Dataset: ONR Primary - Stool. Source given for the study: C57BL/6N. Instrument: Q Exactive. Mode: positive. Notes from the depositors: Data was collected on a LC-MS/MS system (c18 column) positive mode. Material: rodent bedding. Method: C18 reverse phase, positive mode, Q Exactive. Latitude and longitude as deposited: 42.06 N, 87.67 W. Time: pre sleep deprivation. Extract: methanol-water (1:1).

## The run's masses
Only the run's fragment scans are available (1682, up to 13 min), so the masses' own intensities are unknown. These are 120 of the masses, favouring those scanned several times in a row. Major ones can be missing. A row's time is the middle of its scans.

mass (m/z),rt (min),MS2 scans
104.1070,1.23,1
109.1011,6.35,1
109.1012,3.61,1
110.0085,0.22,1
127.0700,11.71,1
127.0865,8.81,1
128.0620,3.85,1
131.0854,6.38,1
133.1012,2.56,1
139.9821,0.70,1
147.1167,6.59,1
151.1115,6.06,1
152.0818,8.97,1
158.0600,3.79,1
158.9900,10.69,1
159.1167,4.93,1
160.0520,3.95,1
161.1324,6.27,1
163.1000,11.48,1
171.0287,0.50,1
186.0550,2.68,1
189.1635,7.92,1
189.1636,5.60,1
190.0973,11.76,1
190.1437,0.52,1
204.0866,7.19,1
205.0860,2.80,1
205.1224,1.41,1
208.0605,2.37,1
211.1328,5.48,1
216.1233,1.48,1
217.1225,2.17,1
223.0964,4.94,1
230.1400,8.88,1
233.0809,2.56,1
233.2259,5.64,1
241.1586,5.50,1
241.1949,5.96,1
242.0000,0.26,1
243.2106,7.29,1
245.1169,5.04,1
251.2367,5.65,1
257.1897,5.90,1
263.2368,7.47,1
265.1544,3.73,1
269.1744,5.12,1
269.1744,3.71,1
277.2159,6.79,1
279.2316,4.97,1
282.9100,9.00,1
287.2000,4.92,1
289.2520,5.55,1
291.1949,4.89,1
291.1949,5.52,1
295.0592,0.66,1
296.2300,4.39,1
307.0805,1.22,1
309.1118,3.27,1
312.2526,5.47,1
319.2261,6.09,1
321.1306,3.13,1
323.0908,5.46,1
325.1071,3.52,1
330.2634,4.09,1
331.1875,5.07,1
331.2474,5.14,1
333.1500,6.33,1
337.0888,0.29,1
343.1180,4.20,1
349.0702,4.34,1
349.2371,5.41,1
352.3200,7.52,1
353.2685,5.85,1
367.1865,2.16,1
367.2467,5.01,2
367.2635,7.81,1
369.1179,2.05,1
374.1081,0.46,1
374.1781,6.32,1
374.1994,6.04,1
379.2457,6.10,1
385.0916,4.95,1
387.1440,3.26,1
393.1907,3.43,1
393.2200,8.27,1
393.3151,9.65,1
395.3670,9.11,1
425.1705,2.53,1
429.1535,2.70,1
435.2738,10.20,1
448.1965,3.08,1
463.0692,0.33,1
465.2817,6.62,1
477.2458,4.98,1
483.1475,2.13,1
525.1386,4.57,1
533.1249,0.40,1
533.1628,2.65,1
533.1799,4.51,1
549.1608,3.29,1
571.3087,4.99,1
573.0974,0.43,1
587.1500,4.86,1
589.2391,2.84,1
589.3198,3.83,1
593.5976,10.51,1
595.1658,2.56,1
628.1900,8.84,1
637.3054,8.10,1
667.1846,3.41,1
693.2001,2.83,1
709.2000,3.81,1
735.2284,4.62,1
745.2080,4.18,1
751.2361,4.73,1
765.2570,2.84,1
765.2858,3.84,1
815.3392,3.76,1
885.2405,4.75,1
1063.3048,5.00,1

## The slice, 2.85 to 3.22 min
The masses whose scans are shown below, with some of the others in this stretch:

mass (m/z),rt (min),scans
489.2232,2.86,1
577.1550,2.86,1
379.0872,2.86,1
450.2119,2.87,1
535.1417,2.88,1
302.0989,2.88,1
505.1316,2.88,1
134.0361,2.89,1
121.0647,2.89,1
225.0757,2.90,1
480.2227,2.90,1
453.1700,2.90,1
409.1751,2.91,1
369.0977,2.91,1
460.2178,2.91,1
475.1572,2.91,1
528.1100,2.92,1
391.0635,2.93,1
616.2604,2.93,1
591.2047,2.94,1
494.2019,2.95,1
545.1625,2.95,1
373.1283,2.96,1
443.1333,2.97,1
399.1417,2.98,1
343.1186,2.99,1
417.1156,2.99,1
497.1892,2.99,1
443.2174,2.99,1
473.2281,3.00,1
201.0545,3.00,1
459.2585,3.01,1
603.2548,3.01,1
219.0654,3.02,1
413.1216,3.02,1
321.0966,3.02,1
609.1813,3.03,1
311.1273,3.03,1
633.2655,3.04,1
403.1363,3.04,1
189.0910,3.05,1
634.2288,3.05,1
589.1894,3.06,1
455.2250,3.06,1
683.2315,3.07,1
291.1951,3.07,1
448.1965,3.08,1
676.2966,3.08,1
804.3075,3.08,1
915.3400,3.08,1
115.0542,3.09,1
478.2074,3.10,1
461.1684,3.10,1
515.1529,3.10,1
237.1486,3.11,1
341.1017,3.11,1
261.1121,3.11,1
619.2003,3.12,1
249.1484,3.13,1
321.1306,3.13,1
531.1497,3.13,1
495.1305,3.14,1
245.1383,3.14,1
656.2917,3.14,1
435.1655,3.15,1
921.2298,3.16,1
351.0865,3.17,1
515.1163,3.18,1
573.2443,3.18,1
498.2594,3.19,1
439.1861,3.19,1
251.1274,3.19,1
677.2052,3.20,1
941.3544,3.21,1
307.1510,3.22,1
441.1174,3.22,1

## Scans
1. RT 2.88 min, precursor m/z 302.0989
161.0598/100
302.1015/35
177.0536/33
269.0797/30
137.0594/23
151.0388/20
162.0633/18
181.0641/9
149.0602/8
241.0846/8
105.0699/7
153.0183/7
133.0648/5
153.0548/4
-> Ion formula probably C14H17NNaO5+. This ion alone may not settle the call.
Peak formulas, by exact mass: 105.0699 C8H9+; 133.0648 C9H9O+; 137.0594 C8H9O2+; 149.0602 C9H9O2+; 151.0388 C8H7O3+; 153.0183 C7H5O4+; 153.0548 C8H9O3+; 161.0598 C10H9O2+; 177.0536 C10H9O3+; 181.0641 C13H9O+; 302.1015 C14H17NNaO5+ precursor

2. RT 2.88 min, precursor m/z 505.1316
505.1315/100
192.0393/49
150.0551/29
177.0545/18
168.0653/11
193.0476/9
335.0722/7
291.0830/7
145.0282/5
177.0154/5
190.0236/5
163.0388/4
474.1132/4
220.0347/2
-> Tentatively COc1cc(C(=O)OCC2OC(Oc3cc(OC)c(O)c(OC)c3)C(O)C(O)C2O)ccc1O or a related isomer (C22H26O12, [M+Na]+).
Peak formulas, by exact mass: 145.0282 C9H5O2+; 163.0388 C9H7O3+; 177.0154 C7H6NaO4+; 177.0545 C10H9O3+; 192.0393 C8H9NaO4+•; 193.0476 C8H10NaO4+; 291.0830 C13H16NaO6+; 505.1315 C22H26NaO12+ precursor

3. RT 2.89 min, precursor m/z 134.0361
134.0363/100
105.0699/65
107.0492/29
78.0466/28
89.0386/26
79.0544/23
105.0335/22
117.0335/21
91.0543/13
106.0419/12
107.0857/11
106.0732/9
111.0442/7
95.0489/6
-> Precursor loses CO to 106.0419. Small ions: 89.0386 C7H5+. No formula scored well. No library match.

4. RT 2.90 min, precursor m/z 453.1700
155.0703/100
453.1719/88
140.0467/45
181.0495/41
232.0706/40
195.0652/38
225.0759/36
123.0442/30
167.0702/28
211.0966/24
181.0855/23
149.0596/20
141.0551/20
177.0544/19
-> Small ions: 155.0703 C8H11O3+, 141.0551 C7H9O3+, 123.0442 C7H7O2+. No formula scored well. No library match.

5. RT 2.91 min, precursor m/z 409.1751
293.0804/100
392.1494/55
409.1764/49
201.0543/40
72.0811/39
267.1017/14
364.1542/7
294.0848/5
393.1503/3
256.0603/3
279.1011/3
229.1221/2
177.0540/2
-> Likely formula C23H24N2O5 ([M+H]+, ion C23H25N2O5+).
Peak formulas, by exact mass: 72.0811 C4H10N+; 201.0543 C12H9O3+; 267.1017 C17H15O3+; 293.0804 C18H13O4+; 364.1542 C22H22NO4+ (CH3NO lost); 392.1494 C23H22NO5+ (NH3 lost); 409.1764 C23H25N2O5+ precursor

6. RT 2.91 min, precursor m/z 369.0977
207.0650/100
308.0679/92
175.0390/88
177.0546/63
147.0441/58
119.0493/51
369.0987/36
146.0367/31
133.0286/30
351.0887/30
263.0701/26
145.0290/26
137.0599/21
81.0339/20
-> Ion formula probably C20H17O7+.
Peak formulas, by exact mass: 81.0339 C5H5O+; 119.0493 C8H7O+; 133.0286 C8H5O2+; 137.0599 C8H9O2+; 145.0290 C9H5O2+; 146.0367 C9H6O2+•; 147.0441 C9H7O2+; 175.0390 C10H7O3+; 177.0546 C10H9O3+; 207.0650 C11H11O4+; 263.0701 C17H11O3+; 308.0679 C18H12O5+•; 369.0987 C20H17O7+ precursor

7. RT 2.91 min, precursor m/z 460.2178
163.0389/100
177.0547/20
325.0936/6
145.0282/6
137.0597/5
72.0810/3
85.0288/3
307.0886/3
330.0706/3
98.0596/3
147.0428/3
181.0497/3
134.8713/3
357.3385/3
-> Ranked ion formulas (unconfirmed): C21H34NO10+, score 0.85. Top candidate: [M+NH4]+ of C21H30O10. Assuming C21H34NO10+: assigned product ions: 177.0547 C10H9O3+, 163.0389 C9H7O3+, 145.0282 C9H5O2+, 137.0597 C8H9O2+. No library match.

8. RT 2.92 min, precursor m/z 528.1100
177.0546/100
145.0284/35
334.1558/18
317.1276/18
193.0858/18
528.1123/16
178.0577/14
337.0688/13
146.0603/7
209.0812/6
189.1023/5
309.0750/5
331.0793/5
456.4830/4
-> Ranked ion formulas (unconfirmed): C21H26N3O9S2+, score 0.32. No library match.

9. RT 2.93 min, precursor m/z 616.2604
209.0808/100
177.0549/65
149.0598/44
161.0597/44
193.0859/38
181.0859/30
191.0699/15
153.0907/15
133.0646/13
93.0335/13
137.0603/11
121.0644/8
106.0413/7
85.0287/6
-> Tentatively COc1cc(C=CCO)cc(OC)c1OC(CO)C(O)c1cc(OC)c(OC2OC(CO)C(O)C(O)C2O)c(OC)c1 or a related isomer (C28H38O14, [M+NH4]+).
Structure candidates for C28H38O14 [M+NH4]+, most likely first: COc1cc(C=CCO)cc(OC)c1OC(CO)C(O)c1cc(OC)c(OC2OC(CO)C(O)C(O)C2O)c(OC)c1 (0.11); COc1cc(C(O)C(COC2OC(CO)C(O)C(O)C2O)Oc2c(OC)cc(C=CCO)cc2OC)cc(OC)c1O (0.09); COc1cc(C(O)C(CO)Oc2c(OC)cc(C=CCOC3OC(CO)C(O)C(O)C3O)cc2OC)cc(OC)c1O (0.04); COc1cc(C(O)C(COC2C(O)OC(CO)C(O)C2O)Oc2c(OC)cc(C=CCO)cc2OC)cc(OC)c1O (0.03); none of these (0.73)
Peak formulas, by exact mass: 85.0287 C4H5O2+; 93.0335 C6H5O+; 121.0644 C8H9O+; 133.0646 C9H9O+; 137.0603 C8H9O2+; 149.0598 C9H9O2+; 153.0907 C9H13O2+; 161.0597 C10H9O2+; 177.0549 C10H9O3+; 181.0859 C10H13O3+; 191.0699 C11H11O3+; 193.0859 C11H13O3+; 209.0808 C11H13O4+

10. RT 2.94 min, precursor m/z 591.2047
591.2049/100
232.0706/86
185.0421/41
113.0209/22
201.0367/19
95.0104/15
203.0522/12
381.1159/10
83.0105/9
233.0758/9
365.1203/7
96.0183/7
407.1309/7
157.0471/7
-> Likely formula C27H36O13 ([M+Na]+, ion C27H36NaO13+).
Structure candidates for C27H36O13 [M+Na]+, most likely first: Citrusin B, COc1cc(C(O)C(CO)Oc2c(OC)cc(C=CCO)cc2OC)ccc1OC1OC(CO)C(O)C(O)C1O (0.06); COc1cc(C(O)C(COC2OC(CO)C(O)C(O)C2O)Oc2c(OC)cc(C=CCO)cc2OC)ccc1O (0.05); Guaiacylglycerol beta-sinapyl ether 7-O-glucoside, COc1cc(C(OC2OC(CO)C(O)C(O)C2O)C(CO)Oc2c(OC)cc(C=CCO)cc2OC)ccc1O (0.05); none of these (0.84)
Peak formulas, by exact mass: 83.0105 C2H4NaO2+; 95.0104 C3H4NaO2+; 113.0209 C3H6NaO3+; 157.0471 C5H10NaO4+; 185.0421 C6H10NaO5+; 201.0367 C6H10NaO6+; 203.0522 C6H12NaO6+; 232.0706 C11H13NaO4+•; 365.1203 C16H22NaO8+; 381.1159 C16H22NaO9+; 407.1309 C18H24NaO9+; 591.2049 C27H36NaO13+ precursor

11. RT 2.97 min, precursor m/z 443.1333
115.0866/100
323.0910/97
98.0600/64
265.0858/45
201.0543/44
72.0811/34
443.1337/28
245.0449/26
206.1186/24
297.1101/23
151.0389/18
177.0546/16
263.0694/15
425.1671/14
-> Ion formula probably C23H23O9+.
Peak formulas, by exact mass: 151.0389 C8H7O3+; 177.0546 C10H9O3+; 201.0543 C12H9O3+; 245.0449 C13H9O5+; 263.0694 C17H11O3+; 265.0858 C17H13O3+; 323.0910 C19H15O5+; 443.1337 C23H23O9+ precursor

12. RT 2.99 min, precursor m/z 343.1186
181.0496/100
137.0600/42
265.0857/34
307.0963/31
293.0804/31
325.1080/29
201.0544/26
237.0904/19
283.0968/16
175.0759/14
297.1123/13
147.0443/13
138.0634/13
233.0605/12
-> Precursor loses H2O to 325.1080, CH2O2 to 297.1123, C2H4O2 to 283.0968. Small ions: 137.0600 C8H9O2+. No formula scored well. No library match.

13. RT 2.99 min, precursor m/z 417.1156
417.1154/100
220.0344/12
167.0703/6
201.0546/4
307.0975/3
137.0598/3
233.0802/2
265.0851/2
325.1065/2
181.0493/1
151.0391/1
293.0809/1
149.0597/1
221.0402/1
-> Tentatively COc1cc(C(O)C(CO)Oc2c(OC)cc(C(=O)O)cc2OC)ccc1O or a related isomer (C19H22O9, [M+Na]+).
Structure candidates for C19H22O9 [M+Na]+, most likely first: COc1cc(C(O)C(CO)Oc2c(OC)cc(C(=O)O)cc2OC)ccc1O (0.41); COc1cc(C(O)COc2c(OC)cc(C(=O)O)cc2OC)cc(OC)c1O (0.06); none of these (0.53)
Peak formulas, by exact mass: 137.0598 C8H9O2+; 149.0597 C9H9O2+; 151.0391 C8H7O3+; 167.0703 C9H11O3+; 181.0493 C9H9O4+; 201.0546 C12H9O3+; 220.0344 C9H9NaO5+•; 233.0802 C13H13O4+; 265.0851 C17H13O3+; 293.0809 C18H13O4+; 325.1065 C19H17O5+; 417.1154 C19H22NaO9+ precursor

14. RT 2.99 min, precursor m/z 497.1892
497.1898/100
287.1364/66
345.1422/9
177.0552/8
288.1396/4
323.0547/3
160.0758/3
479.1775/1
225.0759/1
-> Ranked ion formulas (unconfirmed): C24H28F3N2O6+, score 0.08. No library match.

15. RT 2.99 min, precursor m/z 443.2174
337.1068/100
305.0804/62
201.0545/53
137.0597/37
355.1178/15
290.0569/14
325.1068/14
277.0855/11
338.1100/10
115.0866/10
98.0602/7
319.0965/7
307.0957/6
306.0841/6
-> Ion formula probably C24H31N2O6+. Some main peaks are unassigned, so the spectrum may be mixed.

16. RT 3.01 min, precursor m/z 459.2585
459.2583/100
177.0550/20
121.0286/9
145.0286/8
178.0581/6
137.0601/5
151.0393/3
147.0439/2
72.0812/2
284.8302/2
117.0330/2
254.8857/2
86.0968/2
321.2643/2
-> Small ions: 137.0601 C8H9O2+, 86.0968 C5H12N+, 72.0812 C4H10N+. No formula scored well. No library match.

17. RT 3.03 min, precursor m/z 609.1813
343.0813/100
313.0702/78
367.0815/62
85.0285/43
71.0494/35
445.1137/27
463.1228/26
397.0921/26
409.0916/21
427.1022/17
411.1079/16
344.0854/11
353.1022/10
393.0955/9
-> Tentatively COc1cc(-c2cc(=O)c3c(O)c(C4OC(CO)C(O)C(O)C4OC4OC(C)C(O)C(O)C4O)c(O)cc3o2)ccc1O or a related isomer (C28H32O15, [M+H]+).
Structure candidates for C28H32O15 [M+H]+, most likely first: COc1cc(-c2cc(=O)c3c(O)c(C4OC(CO)C(O)C(O)C4OC4OC(C)C(O)C(O)C4O)c(O)cc3o2)ccc1O (0.08); COc1ccc(-c2cc(=O)c3c(O)c(C4OC(CO)C(O)C(O)C4OC4OC(C)C(O)C(O)C4O)c(O)cc3o2)cc1O (in silico) (0.05); COc1cc2oc(-c3ccc(O)c(O)c3)cc(=O)c2c(O)c1C1OC(CO)C(O)C(O)C1OC1OC(C)C(O)C(O)C1O (0.03); none of these (0.84)
Peak formulas, by exact mass: 71.0494 C4H7O+; 85.0285 C4H5O2+; 313.0702 C17H13O6+; 343.0813 C18H15O7+; 353.1022 C20H17O6+; 367.0815 C20H15O7+; 397.0921 C21H17O8+; 411.1079 C22H19O8+; 427.1022 C22H19O9+; 445.1137 C22H21O10+; 463.1228 C22H23O11+

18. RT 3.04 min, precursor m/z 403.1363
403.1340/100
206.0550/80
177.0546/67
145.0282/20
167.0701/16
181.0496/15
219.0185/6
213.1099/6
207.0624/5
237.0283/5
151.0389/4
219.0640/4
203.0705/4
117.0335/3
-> Ion formula probably C19H24NaO8+.
Peak formulas, by exact mass: 117.0335 C8H5O+; 145.0282 C9H5O2+; 151.0389 C8H7O3+; 167.0701 C9H11O3+; 177.0546 C10H9O3+; 181.0496 C9H9O4+; 203.0705 C12H11O3+; 206.0550 C9H11NaO4+•; 207.0624 C9H12NaO4+; 213.1099 C9H18NaO4+; 403.1340 C19H24NaO8+ precursor

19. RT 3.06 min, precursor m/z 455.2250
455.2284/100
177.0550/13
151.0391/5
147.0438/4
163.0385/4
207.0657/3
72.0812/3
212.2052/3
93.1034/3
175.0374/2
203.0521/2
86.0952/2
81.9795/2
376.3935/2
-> Small ions: 72.0812 C4H10N+. No formula scored well. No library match.

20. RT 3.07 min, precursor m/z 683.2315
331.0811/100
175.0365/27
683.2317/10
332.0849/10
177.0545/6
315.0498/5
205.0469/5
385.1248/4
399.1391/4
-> Ranked ion formulas (unconfirmed): C34H36N4NaO10+, score 0.12. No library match.

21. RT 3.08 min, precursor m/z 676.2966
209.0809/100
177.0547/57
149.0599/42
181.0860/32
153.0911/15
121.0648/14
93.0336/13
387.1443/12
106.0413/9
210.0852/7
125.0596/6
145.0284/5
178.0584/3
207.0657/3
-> Likely formula C34H42O13 ([M+NH4]+, ion C34H46NO13+).
Peak formulas, by exact mass: 93.0336 C6H5O+; 121.0648 C8H9O+; 125.0596 C7H9O2+; 145.0284 C9H5O2+; 149.0599 C9H9O2+; 153.0911 C9H13O2+; 177.0547 C10H9O3+; 181.0860 C10H13O3+; 209.0809 C11H13O4+; 387.1443 C21H23O7+

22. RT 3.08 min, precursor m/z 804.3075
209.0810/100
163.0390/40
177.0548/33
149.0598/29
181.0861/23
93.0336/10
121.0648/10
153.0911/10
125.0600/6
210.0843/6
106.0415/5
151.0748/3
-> Small ions: 153.0911 C9H13O2+, 125.0600 C7H9O2+, 121.0648 C8H9O+, 93.0336 C6H5O+. No formula scored well. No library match.

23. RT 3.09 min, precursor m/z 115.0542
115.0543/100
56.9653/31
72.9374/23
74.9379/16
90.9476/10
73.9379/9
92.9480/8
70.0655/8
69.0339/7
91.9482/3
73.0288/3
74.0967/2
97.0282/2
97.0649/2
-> No formula scored well. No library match.

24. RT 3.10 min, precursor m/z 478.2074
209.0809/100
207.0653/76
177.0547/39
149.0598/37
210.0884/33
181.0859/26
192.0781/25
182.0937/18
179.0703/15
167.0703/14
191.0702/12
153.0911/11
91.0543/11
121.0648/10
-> Ion formula probably C24H32NO9+.
Peak formulas, by exact mass: 91.0543 C7H7+; 121.0648 C8H9O+; 149.0598 C9H9O2+; 153.0911 C9H13O2+; 167.0703 C9H11O3+; 177.0547 C10H9O3+; 179.0703 C10H11O3+; 181.0859 C10H13O3+; 182.0937 C10H14O3+•; 191.0702 C11H11O3+; 192.0781 C11H12O3+•; 207.0653 C11H11O4+; 209.0809 C11H13O4+; 210.0884 C11H14O4+•

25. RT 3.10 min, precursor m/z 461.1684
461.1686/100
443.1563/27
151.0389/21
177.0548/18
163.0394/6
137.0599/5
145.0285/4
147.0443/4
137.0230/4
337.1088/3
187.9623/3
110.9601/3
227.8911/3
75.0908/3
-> Ion formula probably C24H26N2NaO6+. This ion alone may not settle the call.
Peak formulas, by exact mass: 75.0908 C3H11N2+; 137.0230 C7H5O3+; 137.0599 C8H9O2+; 145.0285 C9H5O2+; 147.0443 C9H7O2+; 151.0389 C8H7O3+; 163.0394 C9H7O3+; 177.0548 C10H9O3+; 337.1088 C23H15NO2+•; 443.1563 C24H24N2NaO5+ (H2O lost); 461.1686 C24H26N2NaO6+ precursor

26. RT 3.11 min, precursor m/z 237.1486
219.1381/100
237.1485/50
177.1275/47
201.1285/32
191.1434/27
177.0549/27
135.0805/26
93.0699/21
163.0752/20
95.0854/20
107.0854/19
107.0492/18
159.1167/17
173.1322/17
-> Likely formula C14H20O3 ([M+H]+, ion C14H21O3+).
Structure candidates for C14H20O3 [M+H]+, most likely first: CC(=O)C=C(C)C12OOC(C=C1C)CC2(C)C (0.16); foedanolide, CCCCC1C(=O)C(C)=C(C)C12CCC(=O)O2 (0.04); none of these (0.80)
Peak formulas, by exact mass: 93.0699 C7H9+; 95.0854 C7H11+; 107.0492 C7H7O+; 107.0854 C8H11+; 135.0805 C9H11O+; 159.1167 C12H15+ (C2H6O3 lost); 163.0752 C10H11O2+ (C4H10O lost); 173.1322 C13H17+ (CH2O2 + H2O lost); 177.1275 C12H17O+ (C2H4O2 lost); 191.1434 C13H19O+ (CH2O2 lost); 219.1381 C14H19O2+ (H2O lost); 237.1485 C14H21O3+ precursor

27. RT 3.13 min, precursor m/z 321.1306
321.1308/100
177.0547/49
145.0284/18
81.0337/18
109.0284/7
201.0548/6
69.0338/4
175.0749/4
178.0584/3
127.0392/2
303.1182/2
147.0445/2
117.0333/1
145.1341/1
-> Ion formula probably C15H22NaO6+.
Peak formulas, by exact mass: 69.0338 C4H5O+; 81.0337 C5H5O+; 109.0284 C6H5O2+; 145.0284 C9H5O2+; 175.0749 C11H11O2+; 177.0547 C10H9O3+; 201.0548 C12H9O3+; 321.1308 C15H22NaO6+ precursor

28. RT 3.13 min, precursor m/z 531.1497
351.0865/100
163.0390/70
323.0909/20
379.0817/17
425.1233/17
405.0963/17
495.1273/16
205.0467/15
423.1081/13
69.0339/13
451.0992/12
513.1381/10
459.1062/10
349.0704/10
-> Likely formula C26H26O12 ([M+H]+, ion C26H27O12+).
Peak formulas, by exact mass: 69.0339 C4H5O+; 163.0390 C9H7O3+; 323.0909 C19H15O5+; 349.0704 C20H13O6+; 351.0865 C20H15O6+; 379.0817 C21H15O7+; 405.0963 C23H17O7+; 423.1081 C23H19O8+; 425.1233 C23H21O8+; 459.1062 C26H19O8+; 495.1273 C26H23O10+ (2 H2O lost); 513.1381 C26H25O11+ (H2O lost)

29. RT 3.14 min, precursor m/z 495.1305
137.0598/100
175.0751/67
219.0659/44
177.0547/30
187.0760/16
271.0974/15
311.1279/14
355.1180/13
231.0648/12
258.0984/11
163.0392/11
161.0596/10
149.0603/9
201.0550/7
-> Probably not a sample metabolite as such: calcium adduct ion, CaC17H31N2O10S+.

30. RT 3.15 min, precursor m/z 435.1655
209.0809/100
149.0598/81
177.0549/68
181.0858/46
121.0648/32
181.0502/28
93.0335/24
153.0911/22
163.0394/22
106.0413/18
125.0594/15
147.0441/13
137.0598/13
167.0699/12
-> Likely formula C22H26O9 ([M+H]+, ion C22H27O9+).
Peak formulas, by exact mass: 93.0335 C6H5O+; 106.0413 C7H6O+•; 121.0648 C8H9O+; 125.0594 C7H9O2+; 137.0598 C8H9O2+; 147.0441 C9H7O2+; 149.0598 C9H9O2+; 153.0911 C9H13O2+; 163.0394 C9H7O3+; 167.0699 C9H11O3+; 177.0549 C10H9O3+; 181.0502 C9H9O4+; 181.0858 C10H13O3+; 209.0809 C11H13O4+

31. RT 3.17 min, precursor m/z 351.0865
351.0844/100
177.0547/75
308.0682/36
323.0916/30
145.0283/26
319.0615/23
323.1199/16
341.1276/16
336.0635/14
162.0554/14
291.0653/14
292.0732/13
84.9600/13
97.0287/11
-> Ion formula probably C20H15O6+.
Peak formulas, by exact mass: 97.0287 C5H5O2+; 145.0283 C9H5O2+; 177.0547 C10H9O3+; 291.0653 C18H11O4+ (C2H4O2 lost); 292.0732 C18H12O4+•; 308.0682 C18H12O5+•; 323.0916 C19H15O5+ (CO lost); 336.0635 C19H12O6+•; 351.0844 C20H15O6+ precursor

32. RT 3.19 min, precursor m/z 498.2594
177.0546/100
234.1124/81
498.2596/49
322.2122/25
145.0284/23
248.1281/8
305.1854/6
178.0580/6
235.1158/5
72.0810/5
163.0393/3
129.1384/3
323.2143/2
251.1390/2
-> Putatively Di-feruloyl-spermidine (C27H35N3O6, [M+H]+): C(CCCNCCCNC(=O)C=Cc1ccc(O)c(OC)c1)NC(=O)C=Cc1ccc(O)c(OC)c1.
Peak formulas, by exact mass: 145.0284 C9H5O2+; 177.0546 C10H9O3+ feruloyl acylium; 234.1124 C13H16NO3+ (*CCCNC(=O)C=Cc1ccc(O)c(OC)c1); 305.1854 C17H25N2O3+; 322.2122 C17H28N3O3+; 498.2596 C27H36N3O6+ precursor

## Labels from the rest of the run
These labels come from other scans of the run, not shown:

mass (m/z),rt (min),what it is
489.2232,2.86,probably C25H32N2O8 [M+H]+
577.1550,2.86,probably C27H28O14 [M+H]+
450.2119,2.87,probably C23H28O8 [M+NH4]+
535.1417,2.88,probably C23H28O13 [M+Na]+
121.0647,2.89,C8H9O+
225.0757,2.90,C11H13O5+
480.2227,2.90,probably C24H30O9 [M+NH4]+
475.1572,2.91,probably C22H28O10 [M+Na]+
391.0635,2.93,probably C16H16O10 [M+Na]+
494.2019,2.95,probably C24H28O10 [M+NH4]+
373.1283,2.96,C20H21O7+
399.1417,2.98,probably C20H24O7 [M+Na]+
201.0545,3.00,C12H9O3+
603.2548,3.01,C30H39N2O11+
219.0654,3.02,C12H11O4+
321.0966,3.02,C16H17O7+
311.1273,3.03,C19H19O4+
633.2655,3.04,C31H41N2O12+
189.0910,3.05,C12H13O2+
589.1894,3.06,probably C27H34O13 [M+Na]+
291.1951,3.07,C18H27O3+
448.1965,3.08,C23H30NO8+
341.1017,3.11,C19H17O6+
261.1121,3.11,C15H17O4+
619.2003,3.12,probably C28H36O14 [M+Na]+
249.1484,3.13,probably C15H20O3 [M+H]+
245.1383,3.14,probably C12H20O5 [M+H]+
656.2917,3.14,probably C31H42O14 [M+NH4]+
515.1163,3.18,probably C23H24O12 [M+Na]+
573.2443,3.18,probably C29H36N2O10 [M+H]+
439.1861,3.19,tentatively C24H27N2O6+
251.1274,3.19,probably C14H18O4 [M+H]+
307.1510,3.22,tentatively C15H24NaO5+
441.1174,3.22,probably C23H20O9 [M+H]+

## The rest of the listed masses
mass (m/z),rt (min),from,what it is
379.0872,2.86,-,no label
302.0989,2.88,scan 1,tentatively C14H17NNaO5+
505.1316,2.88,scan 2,"tentatively COc1cc(C(=O)OCC2OC(Oc3cc(OC)c(O)c(OC)c3)C(O)C(O)C2O)ccc1O or an isomer, C22H26O12 [M+Na]+"
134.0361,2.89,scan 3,no label
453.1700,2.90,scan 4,no label
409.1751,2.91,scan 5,probably C23H24N2O5 [M+H]+
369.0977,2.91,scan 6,tentatively C20H17O7+
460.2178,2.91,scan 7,no label
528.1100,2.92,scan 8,no label
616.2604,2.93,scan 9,"tentatively COc1cc(C=CCO)cc(OC)c1OC(CO)C(O)c1cc(OC)c(OC2OC(CO)C(O)C(O)C2O)c(OC)c1 or an isomer, C28H38O14 [M+NH4]+"
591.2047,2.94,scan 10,probably C27H36O13 [M+Na]+
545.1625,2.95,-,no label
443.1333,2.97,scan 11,tentatively C23H23O9+
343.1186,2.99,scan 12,no label
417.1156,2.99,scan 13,"tentatively COc1cc(C(O)C(CO)Oc2c(OC)cc(C(=O)O)cc2OC)ccc1O or an isomer, C19H22O9 [M+Na]+"
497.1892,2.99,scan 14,no label
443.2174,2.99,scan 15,tentatively C24H31N2O6+ (the spectrum may be mixed)
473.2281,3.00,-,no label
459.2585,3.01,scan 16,no label
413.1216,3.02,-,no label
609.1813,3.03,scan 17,"tentatively COc1cc(-c2cc(=O)c3c(O)c(C4OC(CO)C(O)C(O)C4OC4OC(C)C(O)C(O)C4O)c(O)cc3o2)ccc1O or an isomer, C28H32O15 [M+H]+"
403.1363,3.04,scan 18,tentatively C19H24NaO8+
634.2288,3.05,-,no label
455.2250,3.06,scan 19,no label
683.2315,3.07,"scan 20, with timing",probably [M+2Na-H]+ of the molecule that gives 656.2917 (C31H42O14)
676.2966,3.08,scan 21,probably C34H42O13 [M+NH4]+
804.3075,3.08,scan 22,no label
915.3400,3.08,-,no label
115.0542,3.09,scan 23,no label
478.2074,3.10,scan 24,tentatively C24H32NO9+
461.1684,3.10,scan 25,tentatively C24H26N2NaO6+
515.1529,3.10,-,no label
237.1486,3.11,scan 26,probably C14H20O3 [M+H]+
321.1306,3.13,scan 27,tentatively C15H22NaO6+
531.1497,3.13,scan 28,probably C26H26O12 [M+H]+
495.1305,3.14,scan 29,probably a calcium adduct ion
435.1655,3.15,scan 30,probably C22H26O9 [M+H]+
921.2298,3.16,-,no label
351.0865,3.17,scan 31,tentatively C20H15O6+
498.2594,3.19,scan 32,"putatively Di-feruloyl-spermidine, C27H35N3O6 [M+H]+"
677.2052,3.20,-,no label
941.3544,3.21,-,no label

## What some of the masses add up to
- At 3.14 min, 2 masses probably come from one molecule, C31H42O14: 656.2917 [M+NH4]+ and 683.2315 [M+2Na-H]+.